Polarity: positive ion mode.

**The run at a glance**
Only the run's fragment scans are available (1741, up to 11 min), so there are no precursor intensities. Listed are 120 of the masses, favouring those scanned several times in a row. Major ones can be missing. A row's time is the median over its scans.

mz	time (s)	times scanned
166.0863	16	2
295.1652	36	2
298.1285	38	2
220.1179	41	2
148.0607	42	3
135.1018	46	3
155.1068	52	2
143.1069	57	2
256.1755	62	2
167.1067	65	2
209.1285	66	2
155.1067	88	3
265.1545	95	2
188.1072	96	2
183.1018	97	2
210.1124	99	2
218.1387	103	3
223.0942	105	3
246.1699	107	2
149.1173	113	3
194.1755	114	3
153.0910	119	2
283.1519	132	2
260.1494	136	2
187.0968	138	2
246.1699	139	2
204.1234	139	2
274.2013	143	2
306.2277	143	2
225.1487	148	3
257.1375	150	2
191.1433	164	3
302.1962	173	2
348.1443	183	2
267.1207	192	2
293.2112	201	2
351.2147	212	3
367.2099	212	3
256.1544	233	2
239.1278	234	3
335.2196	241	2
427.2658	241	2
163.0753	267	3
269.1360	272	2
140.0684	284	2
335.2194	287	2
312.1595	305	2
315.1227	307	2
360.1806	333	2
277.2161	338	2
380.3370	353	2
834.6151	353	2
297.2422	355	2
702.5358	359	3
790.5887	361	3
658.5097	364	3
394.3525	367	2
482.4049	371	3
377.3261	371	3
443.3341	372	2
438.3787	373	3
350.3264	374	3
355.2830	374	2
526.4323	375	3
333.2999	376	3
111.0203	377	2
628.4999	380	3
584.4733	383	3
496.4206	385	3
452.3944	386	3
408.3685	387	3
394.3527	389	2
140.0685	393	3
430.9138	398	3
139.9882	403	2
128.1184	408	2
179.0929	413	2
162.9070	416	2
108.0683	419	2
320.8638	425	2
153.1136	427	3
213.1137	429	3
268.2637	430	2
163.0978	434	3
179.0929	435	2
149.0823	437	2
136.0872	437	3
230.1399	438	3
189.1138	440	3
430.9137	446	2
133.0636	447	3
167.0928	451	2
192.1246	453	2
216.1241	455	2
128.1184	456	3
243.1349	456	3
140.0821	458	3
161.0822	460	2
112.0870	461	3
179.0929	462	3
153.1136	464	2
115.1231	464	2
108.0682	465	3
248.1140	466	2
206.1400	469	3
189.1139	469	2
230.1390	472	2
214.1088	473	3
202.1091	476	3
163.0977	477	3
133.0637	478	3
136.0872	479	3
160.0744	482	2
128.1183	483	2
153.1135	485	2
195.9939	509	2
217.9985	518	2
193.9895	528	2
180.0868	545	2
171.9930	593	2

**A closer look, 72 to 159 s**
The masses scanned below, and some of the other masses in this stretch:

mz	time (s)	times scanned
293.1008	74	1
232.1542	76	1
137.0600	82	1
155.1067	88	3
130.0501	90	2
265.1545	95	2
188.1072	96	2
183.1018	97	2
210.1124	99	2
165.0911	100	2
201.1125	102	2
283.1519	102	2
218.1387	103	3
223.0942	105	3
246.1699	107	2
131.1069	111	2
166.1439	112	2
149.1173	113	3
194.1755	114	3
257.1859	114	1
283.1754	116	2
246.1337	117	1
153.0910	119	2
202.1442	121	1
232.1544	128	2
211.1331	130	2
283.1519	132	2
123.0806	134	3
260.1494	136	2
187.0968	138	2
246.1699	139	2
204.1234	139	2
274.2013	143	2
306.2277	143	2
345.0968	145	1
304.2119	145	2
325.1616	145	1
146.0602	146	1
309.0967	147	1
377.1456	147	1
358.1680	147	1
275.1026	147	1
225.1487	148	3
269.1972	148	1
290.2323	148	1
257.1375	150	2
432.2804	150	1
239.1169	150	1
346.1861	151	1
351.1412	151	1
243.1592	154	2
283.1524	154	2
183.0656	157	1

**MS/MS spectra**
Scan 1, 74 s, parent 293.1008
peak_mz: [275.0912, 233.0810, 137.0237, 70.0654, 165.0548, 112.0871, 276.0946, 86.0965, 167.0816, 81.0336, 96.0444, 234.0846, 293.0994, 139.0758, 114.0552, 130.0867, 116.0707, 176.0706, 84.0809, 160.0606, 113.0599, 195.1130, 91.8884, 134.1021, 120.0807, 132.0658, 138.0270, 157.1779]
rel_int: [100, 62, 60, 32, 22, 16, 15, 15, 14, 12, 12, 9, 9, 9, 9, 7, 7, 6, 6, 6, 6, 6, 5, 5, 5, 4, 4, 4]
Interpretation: Mass differences fit H2O to 275.0912, C2H4O2 to 233.0810. By mass alone: 167.0816 C8H11N2O2+, 160.0606 C6H10NO4+, 139.0758 C8H11O2+, 130.0867 C6H12NO2+, 116.0707 C5H10NO2+, 114.0552 C5H8NO2+, 113.0599 C6H9O2+, 112.0871 C5H10N3+, 96.0444 C5H6NO+, 86.0965 C5H12N+, 84.0809 C5H10N+, 81.0336 C5H5O+, 70.0654 C4H8N+. Candidate ion formulas, none certain: C14H14N4NaO2+ 0.24. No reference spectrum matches.

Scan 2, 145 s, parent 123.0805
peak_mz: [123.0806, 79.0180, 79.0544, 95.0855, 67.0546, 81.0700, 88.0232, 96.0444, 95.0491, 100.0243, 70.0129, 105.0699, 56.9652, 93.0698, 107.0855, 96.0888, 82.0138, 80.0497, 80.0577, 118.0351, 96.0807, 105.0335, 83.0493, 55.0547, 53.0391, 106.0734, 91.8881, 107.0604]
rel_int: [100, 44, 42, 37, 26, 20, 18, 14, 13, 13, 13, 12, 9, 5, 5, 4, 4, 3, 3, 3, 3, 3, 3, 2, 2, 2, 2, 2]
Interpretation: C8H11O+; most likely C8H10O as [M+H]+. No structure assigned.
Peak assignments: 123.0806: precursor; 105.0699: C8H9+ (H2O lost); 95.0855: C7H11+ (CO lost); 95.0491: C6H7O+ (C2H4 lost); 93.0698: C7H9+ (CH2O lost); 83.0493: C5H7O+ (C3H4 lost); 81.0700: C6H9+ (C2H2O lost); 79.0544: C6H7+ (C2H4O lost); 79.0180: C5H3O+ (C3H8 lost); 67.0546: C5H7+ (C3H4O lost); 55.0547: C4H7+ (C4H4O lost); 53.0391: C4H5+ (C4H6O lost)

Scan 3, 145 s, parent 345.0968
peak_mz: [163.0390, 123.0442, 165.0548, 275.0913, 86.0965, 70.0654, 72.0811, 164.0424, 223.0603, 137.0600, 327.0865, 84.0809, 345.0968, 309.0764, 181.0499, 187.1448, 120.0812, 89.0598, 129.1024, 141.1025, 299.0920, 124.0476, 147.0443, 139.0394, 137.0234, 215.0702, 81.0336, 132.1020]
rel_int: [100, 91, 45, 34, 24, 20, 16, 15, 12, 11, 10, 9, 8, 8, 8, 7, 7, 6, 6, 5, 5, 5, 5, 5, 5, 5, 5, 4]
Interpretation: Mass differences fit H2O to 327.0865. By mass alone: 141.1025 C7H13N2O+, 137.0600 C8H9O2+, 129.1024 C6H13N2O+, 123.0442 C7H7O2+, 120.0812 C8H10N+, 89.0598 C4H9O2+, 86.0965 C5H12N+, 84.0809 C5H10N+, 72.0811 C4H10N+, 70.0654 C4H8N+. No confident formula. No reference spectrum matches.

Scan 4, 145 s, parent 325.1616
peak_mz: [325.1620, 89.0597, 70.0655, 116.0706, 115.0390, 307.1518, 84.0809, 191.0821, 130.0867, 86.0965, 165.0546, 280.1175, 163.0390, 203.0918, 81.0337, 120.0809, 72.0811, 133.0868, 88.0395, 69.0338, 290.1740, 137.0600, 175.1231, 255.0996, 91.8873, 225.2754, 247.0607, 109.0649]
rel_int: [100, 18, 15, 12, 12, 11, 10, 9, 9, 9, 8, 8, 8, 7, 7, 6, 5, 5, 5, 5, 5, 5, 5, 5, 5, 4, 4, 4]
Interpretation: Mass differences fit H2O to 307.1518. By mass alone: 130.0867 C6H12NO2+, 120.0809 C8H10N+, 116.0706 C5H10NO2+, 115.0390 C5H7O3+, 109.0649 C7H9O+, 89.0597 C4H9O2+, 88.0395 C3H6NO2+, 86.0965 C5H12N+, 84.0809 C5H10N+, 81.0337 C5H5O+, 72.0811 C4H10N+, 70.0655 C4H8N+, 69.0338 C4H5O+. Candidate ion formulas, none certain: C12H25N2O8+ 0.09. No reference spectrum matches.

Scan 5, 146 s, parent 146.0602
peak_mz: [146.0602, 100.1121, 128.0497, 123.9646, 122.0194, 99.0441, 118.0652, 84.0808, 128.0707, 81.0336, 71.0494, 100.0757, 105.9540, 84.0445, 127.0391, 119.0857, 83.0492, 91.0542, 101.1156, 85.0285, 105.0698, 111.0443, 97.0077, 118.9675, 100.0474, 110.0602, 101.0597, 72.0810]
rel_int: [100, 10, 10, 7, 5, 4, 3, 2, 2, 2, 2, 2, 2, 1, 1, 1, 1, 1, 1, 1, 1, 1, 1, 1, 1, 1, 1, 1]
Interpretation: Tentative composition C9H8NO+.

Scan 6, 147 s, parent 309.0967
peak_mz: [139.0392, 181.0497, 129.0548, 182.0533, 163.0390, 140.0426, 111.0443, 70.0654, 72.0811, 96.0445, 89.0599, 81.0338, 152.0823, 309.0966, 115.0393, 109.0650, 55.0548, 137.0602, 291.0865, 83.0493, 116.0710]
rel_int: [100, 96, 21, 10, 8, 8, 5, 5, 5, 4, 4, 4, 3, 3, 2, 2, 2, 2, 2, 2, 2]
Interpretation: Tentative composition C15H17O7+.
Peak assignments: 309.0966: precursor; 181.0497: C9H9O4+; 163.0390: C9H7O3+; 139.0392: C7H7O3+; 129.0548: C6H9O3+; 111.0443: C6H7O2+

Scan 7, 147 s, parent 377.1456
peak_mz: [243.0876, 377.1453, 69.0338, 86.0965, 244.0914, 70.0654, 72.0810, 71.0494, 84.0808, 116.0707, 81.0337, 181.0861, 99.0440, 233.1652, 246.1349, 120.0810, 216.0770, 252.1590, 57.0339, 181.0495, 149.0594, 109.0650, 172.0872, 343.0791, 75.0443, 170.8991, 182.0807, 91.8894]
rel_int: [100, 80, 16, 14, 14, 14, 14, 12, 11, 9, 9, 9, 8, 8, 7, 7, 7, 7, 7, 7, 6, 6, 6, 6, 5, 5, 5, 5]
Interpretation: Tentatively Riboflavin, Cc1cc2nc3c(=O)[nH]c(=O)nc-3n(CC(O)C(O)C(O)CO)c2cc1C (C17H20N4O6, [M+H]+). Likely class: Pteridines and derivatives.
Peak assignments: 377.1453: precursor; 233.1652: C14H21N2O+; 216.0770: C11H10N3O2+; 182.0807: C9H12NO3+; 181.0861: C10H13O3+; 181.0495: C9H9O4+; 172.0872: C10H10N3+; 149.0594: C9H9O2+; 120.0810: C8H10N+; 116.0707: C5H10NO2+; 109.0650: C7H9O+; 99.0440: C5H7O2+; 86.0965: C5H12N+; 84.0808: C5H10N+; 81.0337: C5H5O+; 75.0443: C3H7O2+; 72.0810: C4H10N+; 71.0494: C4H7O+; 70.0654: C4H8N+; 69.0338: C4H5O+; 57.0339: C3H5O+
Candidates for C17H20N4O6 [M+H]+, with the chance of each: 0.62 Riboflavin, Cc1cc2nc3c(=O)[nH]c(=O)nc-3n(CC(O)C(O)C(O)CO)c2cc1C; 0.09 Cc1cccc2c1nc1c(=O)n(C)c(=O)nc-1n2CC(O)C(O)C(O)CO; 0.08 Cc1cc2nc(-c3nnco3)c(=O)n(CC(O)C(O)C(O)CO)c2cc1C; 0.06 Cc1cc2nc3[nH]c(=O)n(CC(O)C(O)C(O)CO)c(=O)c3nc2cc1C; 0.15 something else

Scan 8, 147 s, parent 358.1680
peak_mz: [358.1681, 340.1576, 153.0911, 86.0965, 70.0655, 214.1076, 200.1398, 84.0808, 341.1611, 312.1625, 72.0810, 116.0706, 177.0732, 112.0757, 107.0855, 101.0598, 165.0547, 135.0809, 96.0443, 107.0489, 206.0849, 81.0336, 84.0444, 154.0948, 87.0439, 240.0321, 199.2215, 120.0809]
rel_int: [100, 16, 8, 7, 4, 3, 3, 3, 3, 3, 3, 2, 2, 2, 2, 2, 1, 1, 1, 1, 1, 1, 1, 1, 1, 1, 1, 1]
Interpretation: Mass differences fit H2O to 340.1576, CH2O2 to 312.1625. Candidate ion formulas, none certain: C17H28NO5S+ 0.88. Assuming C17H28NO5S+: assigned product ions: 340.1576 C17H26NO4S+, 312.1625 C16H26NO3S+, 214.1076 C10H16NO4+, 206.0849 C8H16NO3S+, 177.0732 C11H13S+, 165.0547 C9H9O3+, 153.0911 C9H13O2+, 135.0809 C9H11O+, 120.0809 C8H10N+, 116.0706 C5H10NO2+, 112.0757 C6H10NO+, 107.0855 C8H11+, 107.0489 C7H7O+, 101.0598 C5H9O2+, 96.0443 C5H6NO+, 87.0439 C4H7O2+, 86.0965 C5H12N+, 84.0808 C5H10N+, 84.0444 C4H6NO+, 81.0336 C5H5O+, 72.0810 C4H10N+, 70.0655 C4H8N+. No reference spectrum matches.

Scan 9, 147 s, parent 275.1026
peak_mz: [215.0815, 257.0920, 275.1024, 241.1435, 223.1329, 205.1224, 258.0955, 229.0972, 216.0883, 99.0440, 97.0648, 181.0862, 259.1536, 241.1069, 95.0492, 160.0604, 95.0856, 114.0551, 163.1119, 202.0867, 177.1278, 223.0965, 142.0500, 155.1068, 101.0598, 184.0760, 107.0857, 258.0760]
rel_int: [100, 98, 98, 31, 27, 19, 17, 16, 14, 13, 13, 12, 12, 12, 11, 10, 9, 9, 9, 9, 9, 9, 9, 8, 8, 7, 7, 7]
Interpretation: C14H15N2O4+; most likely C14H14N2O4 as [M+H]+. No structure assigned.
Peak assignments: 275.1024: precursor; 258.0760: C14H12NO4+ (NH3 lost); 257.0920: C14H13N2O3+ (H2O lost); 229.0972: C13H13N2O2+ (CH2O2 lost); 215.0815: C12H11N2O2+ (C2H4O2 lost); 202.0867: C12H12NO2+ (C2H3NO2 lost); 184.0760: C12H10NO+ (C2H5NO3 lost); 181.0862: C10H13O3+ (C4H2N2O lost); 163.1119: C11H15O+; 160.0604: C6H10NO4+; 142.0500: C6H8NO3+; 114.0551: C5H8NO2+; 107.0857: C8H11+; 101.0598: C5H9O2+; 99.0440: C5H7O2+; 97.0648: C6H9O+; 95.0856: C7H11+; 95.0492: C6H7O+

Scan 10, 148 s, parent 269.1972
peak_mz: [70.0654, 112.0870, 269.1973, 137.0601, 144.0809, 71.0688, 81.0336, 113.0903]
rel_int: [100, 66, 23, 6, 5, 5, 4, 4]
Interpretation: Tentative composition C13H25N4O2+.
Peak assignments: 269.1973: precursor; 144.0809: C10H10N+; 137.0601: C8H9O2+; 112.0870: C5H10N3+; 81.0336: C5H5O+; 70.0654: C4H8N+

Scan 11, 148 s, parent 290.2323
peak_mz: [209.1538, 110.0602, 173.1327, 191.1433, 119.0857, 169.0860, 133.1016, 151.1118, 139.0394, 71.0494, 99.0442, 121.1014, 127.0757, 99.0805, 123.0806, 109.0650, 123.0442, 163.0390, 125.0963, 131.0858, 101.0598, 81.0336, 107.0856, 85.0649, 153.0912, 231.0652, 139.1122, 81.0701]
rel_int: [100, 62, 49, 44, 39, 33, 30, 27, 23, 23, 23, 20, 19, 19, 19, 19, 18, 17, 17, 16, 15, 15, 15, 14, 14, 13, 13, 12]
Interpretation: Tentative composition C15H32NO4+.
Peak assignments: 209.1538: C13H21O2+; 191.1433: C13H19O+; 173.1327: C13H17+; 153.0912: C9H13O2+; 151.1118: C10H15O+; 139.1122: C9H15O+; 133.1016: C10H13+; 131.0858: C10H11+; 127.0757: C7H11O2+; 125.0963: C8H13O+; 123.0806: C8H11O+; 123.0442: C7H7O2+; 121.1014: C9H13+; 119.0857: C9H11+; 109.0650: C7H9O+; 107.0856: C8H11+; 101.0598: C5H9O2+; 99.0805: C6H11O+; 99.0442: C5H7O2+; 85.0649: C5H9O+; 81.0701: C6H9+; 81.0336: C5H5O+; 71.0494: C4H7O+

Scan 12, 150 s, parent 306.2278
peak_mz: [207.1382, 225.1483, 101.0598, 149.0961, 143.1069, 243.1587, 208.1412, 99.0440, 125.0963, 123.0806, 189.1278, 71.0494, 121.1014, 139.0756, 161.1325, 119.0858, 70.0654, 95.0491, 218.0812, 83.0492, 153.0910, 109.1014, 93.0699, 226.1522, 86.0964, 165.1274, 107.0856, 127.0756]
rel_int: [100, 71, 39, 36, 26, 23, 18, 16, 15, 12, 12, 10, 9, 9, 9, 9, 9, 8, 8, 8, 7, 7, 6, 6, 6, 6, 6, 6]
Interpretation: C15H32NO5+; most likely C15H28O5 as [M+NH4]+. No structure assigned.
Peak assignments: 243.1587: C13H23O4+; 225.1483: C13H21O3+; 207.1382: C13H19O2+; 189.1278: C13H17O+; 165.1274: C11H17O+; 161.1325: C12H17+; 153.0910: C9H13O2+; 149.0961: C10H13O+; 143.1069: C8H15O2+; 139.0756: C8H11O2+; 127.0756: C7H11O2+; 125.0963: C8H13O+; 123.0806: C8H11O+; 121.1014: C9H13+; 119.0858: C9H11+; 109.1014: C8H13+; 107.0856: C8H11+; 101.0598: C5H9O2+; 99.0440: C5H7O2+; 95.0491: C6H7O+; 93.0699: C7H9+; 83.0492: C5H7O+; 71.0494: C4H7O+

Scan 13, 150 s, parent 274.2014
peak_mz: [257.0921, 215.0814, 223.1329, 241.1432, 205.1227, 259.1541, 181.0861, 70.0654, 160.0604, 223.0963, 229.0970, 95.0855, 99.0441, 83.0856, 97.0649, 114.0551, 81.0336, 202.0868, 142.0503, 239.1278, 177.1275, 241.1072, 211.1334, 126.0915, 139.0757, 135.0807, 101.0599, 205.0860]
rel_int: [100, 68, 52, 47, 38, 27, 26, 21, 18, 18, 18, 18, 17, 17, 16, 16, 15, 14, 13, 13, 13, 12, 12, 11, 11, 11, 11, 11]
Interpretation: Ion formula C14H28NO4+; adduct and structure open. This scan alone may not settle the call. Much of the strong signal is not assigned to this ion.

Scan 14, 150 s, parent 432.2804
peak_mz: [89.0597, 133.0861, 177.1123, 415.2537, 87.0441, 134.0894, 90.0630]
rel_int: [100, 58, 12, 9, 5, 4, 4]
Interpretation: [M+NH4]+ of C18H38O10, probably Nonaethylene glycol, OCCOCCOCCOCCOCCOCCOCCOCCOCCO. Likely class: Organooxygen compounds.
Peak assignments: 415.2537: C18H39O10+ (NH3 lost); 177.1123: C8H17O4+ (piece *CCOCCOCCOCCO); 133.0861: C6H13O3+ (piece *CCOCCOCCO); 89.0597: C4H9O2+ (piece *CCOCCO); 87.0441: C4H7O2+
Candidates for C18H38O10 [M+NH4]+, with the chance of each: 0.88 Nonaethylene glycol, OCCOCCOCCOCCOCCOCCOCCOCCOCCO; 0.12 something else

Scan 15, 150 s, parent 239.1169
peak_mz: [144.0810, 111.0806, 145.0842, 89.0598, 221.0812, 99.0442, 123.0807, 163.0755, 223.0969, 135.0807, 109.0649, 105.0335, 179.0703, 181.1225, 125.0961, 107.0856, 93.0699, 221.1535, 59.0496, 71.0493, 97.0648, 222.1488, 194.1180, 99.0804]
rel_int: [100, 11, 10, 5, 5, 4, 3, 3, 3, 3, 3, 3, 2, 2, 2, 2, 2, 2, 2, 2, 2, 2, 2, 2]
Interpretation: By mass alone: 144.0810 C10H10N+, 111.0806 C7H11O+, 89.0598 C4H9O2+. No confident formula. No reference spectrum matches.

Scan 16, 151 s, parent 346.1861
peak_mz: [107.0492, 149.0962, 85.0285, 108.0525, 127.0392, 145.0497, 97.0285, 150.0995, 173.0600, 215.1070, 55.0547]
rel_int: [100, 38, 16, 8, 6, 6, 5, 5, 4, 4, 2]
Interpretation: [M+NH4]+ of C16H24O7; a weak lead is Rhododendrin, CC(CCc1ccc(O)cc1)OC1OC(CO)C(O)C(O)C1O or something close to it. Likely class: Fatty Acyls.
Peak assignments: 173.0600: C11H9O2+; 149.0962: C10H13O+; 145.0497: C6H9O4+; 127.0392: C6H7O3+; 107.0492: C7H7O+; 97.0285: C5H5O2+; 85.0285: C4H5O2+

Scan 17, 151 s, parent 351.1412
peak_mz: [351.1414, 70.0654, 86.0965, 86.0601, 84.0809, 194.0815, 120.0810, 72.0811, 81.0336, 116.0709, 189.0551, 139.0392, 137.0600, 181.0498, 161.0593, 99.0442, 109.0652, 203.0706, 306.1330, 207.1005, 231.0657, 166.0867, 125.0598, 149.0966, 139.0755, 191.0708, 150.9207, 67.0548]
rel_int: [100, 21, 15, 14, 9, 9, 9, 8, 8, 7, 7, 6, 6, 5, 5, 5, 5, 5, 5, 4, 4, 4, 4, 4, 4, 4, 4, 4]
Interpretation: Appears at about the same time as scan 16, and together they fit one molecule, C16H24O7, as [M+NH4]+ there and [M+Na]+ here. Without that clue: By mass alone: 149.0966 C10H13O+, 139.0392 C7H7O3+, 137.0600 C8H9O2+, 125.0598 C7H9O2+, 120.0810 C8H10N+, 116.0709 C5H10NO2+, 109.0652 C7H9O+, 99.0442 C5H7O2+, 86.0965 C5H12N+, 86.0601 C4H8NO+, 84.0809 C5H10N+, 81.0336 C5H5O+, 72.0811 C4H10N+, 70.0654 C4H8N+, 67.0548 C5H7+. No confident formula. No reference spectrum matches.

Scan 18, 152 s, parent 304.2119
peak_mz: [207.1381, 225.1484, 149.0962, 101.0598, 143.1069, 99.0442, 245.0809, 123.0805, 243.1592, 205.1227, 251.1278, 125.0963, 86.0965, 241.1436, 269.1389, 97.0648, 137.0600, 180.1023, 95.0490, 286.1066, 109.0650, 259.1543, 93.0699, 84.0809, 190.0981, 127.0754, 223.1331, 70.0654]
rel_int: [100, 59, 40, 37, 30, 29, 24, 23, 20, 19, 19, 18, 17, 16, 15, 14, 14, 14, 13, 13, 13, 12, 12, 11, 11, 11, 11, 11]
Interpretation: C15H30NO5+; most likely C15H26O5 as [M+NH4]+. No structure assigned.
Peak assignments: 259.1543: C13H23O5+ (C2H7N lost); 243.1592: C13H23O4+ (C2H7NO lost); 241.1436: C13H21O4+; 225.1484: C13H21O3+; 223.1331: C13H19O3+; 207.1381: C13H19O2+; 205.1227: C13H17O2+; 190.0981: C12H14O2+•; 149.0962: C10H13O+; 143.1069: C8H15O2+; 137.0600: C8H9O2+; 127.0754: C7H11O2+; 125.0963: C8H13O+; 123.0805: C8H11O+; 109.0650: C7H9O+; 101.0598: C5H9O2+; 99.0442: C5H7O2+; 97.0648: C6H9O+; 95.0490: C6H7O+; 93.0699: C7H9+

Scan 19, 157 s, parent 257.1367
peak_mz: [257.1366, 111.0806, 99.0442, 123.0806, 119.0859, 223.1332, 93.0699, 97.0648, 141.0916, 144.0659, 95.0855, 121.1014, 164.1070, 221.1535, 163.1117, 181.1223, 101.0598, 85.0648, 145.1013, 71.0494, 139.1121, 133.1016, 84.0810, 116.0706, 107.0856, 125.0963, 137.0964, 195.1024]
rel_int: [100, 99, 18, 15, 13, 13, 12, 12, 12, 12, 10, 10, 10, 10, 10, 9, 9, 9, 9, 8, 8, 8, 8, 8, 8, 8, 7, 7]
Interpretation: Tentative composition C11H22NaO5+. Another ion of the same compound would help confirm this.
Peak assignments: 257.1366: precursor; 181.1223: C11H17O2+; 163.1117: C11H15O+; 141.0916: C8H13O2+; 139.1121: C9H15O+; 137.0964: C9H13O+; 133.1016: C10H13+; 125.0963: C8H13O+; 123.0806: C8H11O+; 121.1014: C9H13+; 119.0859: C9H11+; 111.0806: C7H11O+; 107.0856: C8H11+; 101.0598: C5H9O2+; 99.0442: C5H7O2+; 97.0648: C6H9O+; 95.0855: C7H11+; 93.0699: C7H9+; 85.0648: C5H9O+; 71.0494: C4H7O+

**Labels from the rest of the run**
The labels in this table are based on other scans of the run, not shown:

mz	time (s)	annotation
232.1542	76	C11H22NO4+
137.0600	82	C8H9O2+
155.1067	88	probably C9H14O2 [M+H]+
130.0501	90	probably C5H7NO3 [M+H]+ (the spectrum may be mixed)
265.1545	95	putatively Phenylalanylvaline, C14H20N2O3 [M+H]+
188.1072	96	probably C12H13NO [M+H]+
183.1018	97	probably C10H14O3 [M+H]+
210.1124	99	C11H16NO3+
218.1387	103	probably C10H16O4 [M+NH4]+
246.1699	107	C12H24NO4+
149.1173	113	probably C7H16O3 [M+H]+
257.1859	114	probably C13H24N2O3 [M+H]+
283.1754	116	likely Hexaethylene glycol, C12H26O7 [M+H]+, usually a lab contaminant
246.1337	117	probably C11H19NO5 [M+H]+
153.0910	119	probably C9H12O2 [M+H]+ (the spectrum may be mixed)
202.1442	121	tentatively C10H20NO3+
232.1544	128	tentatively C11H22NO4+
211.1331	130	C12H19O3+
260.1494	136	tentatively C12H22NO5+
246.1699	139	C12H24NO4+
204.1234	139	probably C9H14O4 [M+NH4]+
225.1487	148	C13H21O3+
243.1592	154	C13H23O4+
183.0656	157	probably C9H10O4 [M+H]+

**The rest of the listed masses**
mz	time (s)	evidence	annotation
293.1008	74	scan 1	not assigned
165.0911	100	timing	probably [M+H-2H2O]+ of the molecule that gives 218.1387 (C10H16O4)
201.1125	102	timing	probably [M+H]+ of the molecule that gives 218.1387 (C10H16O4)
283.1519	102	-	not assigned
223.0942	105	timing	probably [M+Na]+ of the molecule that gives 218.1387 (C10H16O4)
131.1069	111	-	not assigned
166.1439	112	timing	probably [M+NH4]+ of the molecule that gives 149.1173 (C7H16O3)
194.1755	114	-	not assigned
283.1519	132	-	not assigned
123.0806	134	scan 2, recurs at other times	probably C8H10O [M+H]+ (perhaps background, or a peak's tail)
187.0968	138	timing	probably [M+H]+ of the molecule that gives 204.1234 (C9H14O4)
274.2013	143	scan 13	probably C14H28NO4+ (the spectrum may be mixed)
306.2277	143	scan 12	probably C15H28O5 [M+NH4]+
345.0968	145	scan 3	not assigned
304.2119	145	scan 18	probably C15H26O5 [M+NH4]+
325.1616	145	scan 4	not assigned
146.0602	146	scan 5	tentatively C9H8NO+
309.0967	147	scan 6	tentatively C15H17O7+
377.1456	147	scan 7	tentatively Riboflavin, C17H20N4O6 [M+H]+
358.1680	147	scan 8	not assigned
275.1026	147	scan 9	probably C14H14N2O4 [M+H]+
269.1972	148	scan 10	tentatively C13H25N4O2+
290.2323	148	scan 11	tentatively C15H32NO4+
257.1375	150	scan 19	tentatively C11H22NaO5+
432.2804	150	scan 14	likely Nonaethylene glycol, C18H38O10 [M+NH4]+, usually a lab contaminant
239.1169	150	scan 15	not assigned
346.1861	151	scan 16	tentatively Rhododendrin or an isomer, C16H24O7 [M+NH4]+
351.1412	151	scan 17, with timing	probably [M+Na]+ of the molecule that gives 346.1861 (tentatively Rhododendrin or an isomer)
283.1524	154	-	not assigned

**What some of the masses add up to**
- At 103 s, 4 masses probably come from one molecule, C10H16O4: 218.1387 [M+NH4]+, 201.1125 [M+H]+, 223.0942 [M+Na]+ and 165.0911 [M+H-2H2O]+.
- At 113 s, 2 masses probably come from one molecule, C7H16O3: 149.1173 [M+H]+ and 166.1439 [M+NH4]+.
- At 139 s, 2 masses probably come from one molecule, C9H14O4: 204.1234 [M+NH4]+ and 187.0968 [M+H]+.
- At 151 s, 2 masses probably come from one molecule, tentatively Rhododendrin or an isomer (C16H24O7): 346.1861 [M+NH4]+ and 351.1412 [M+Na]+.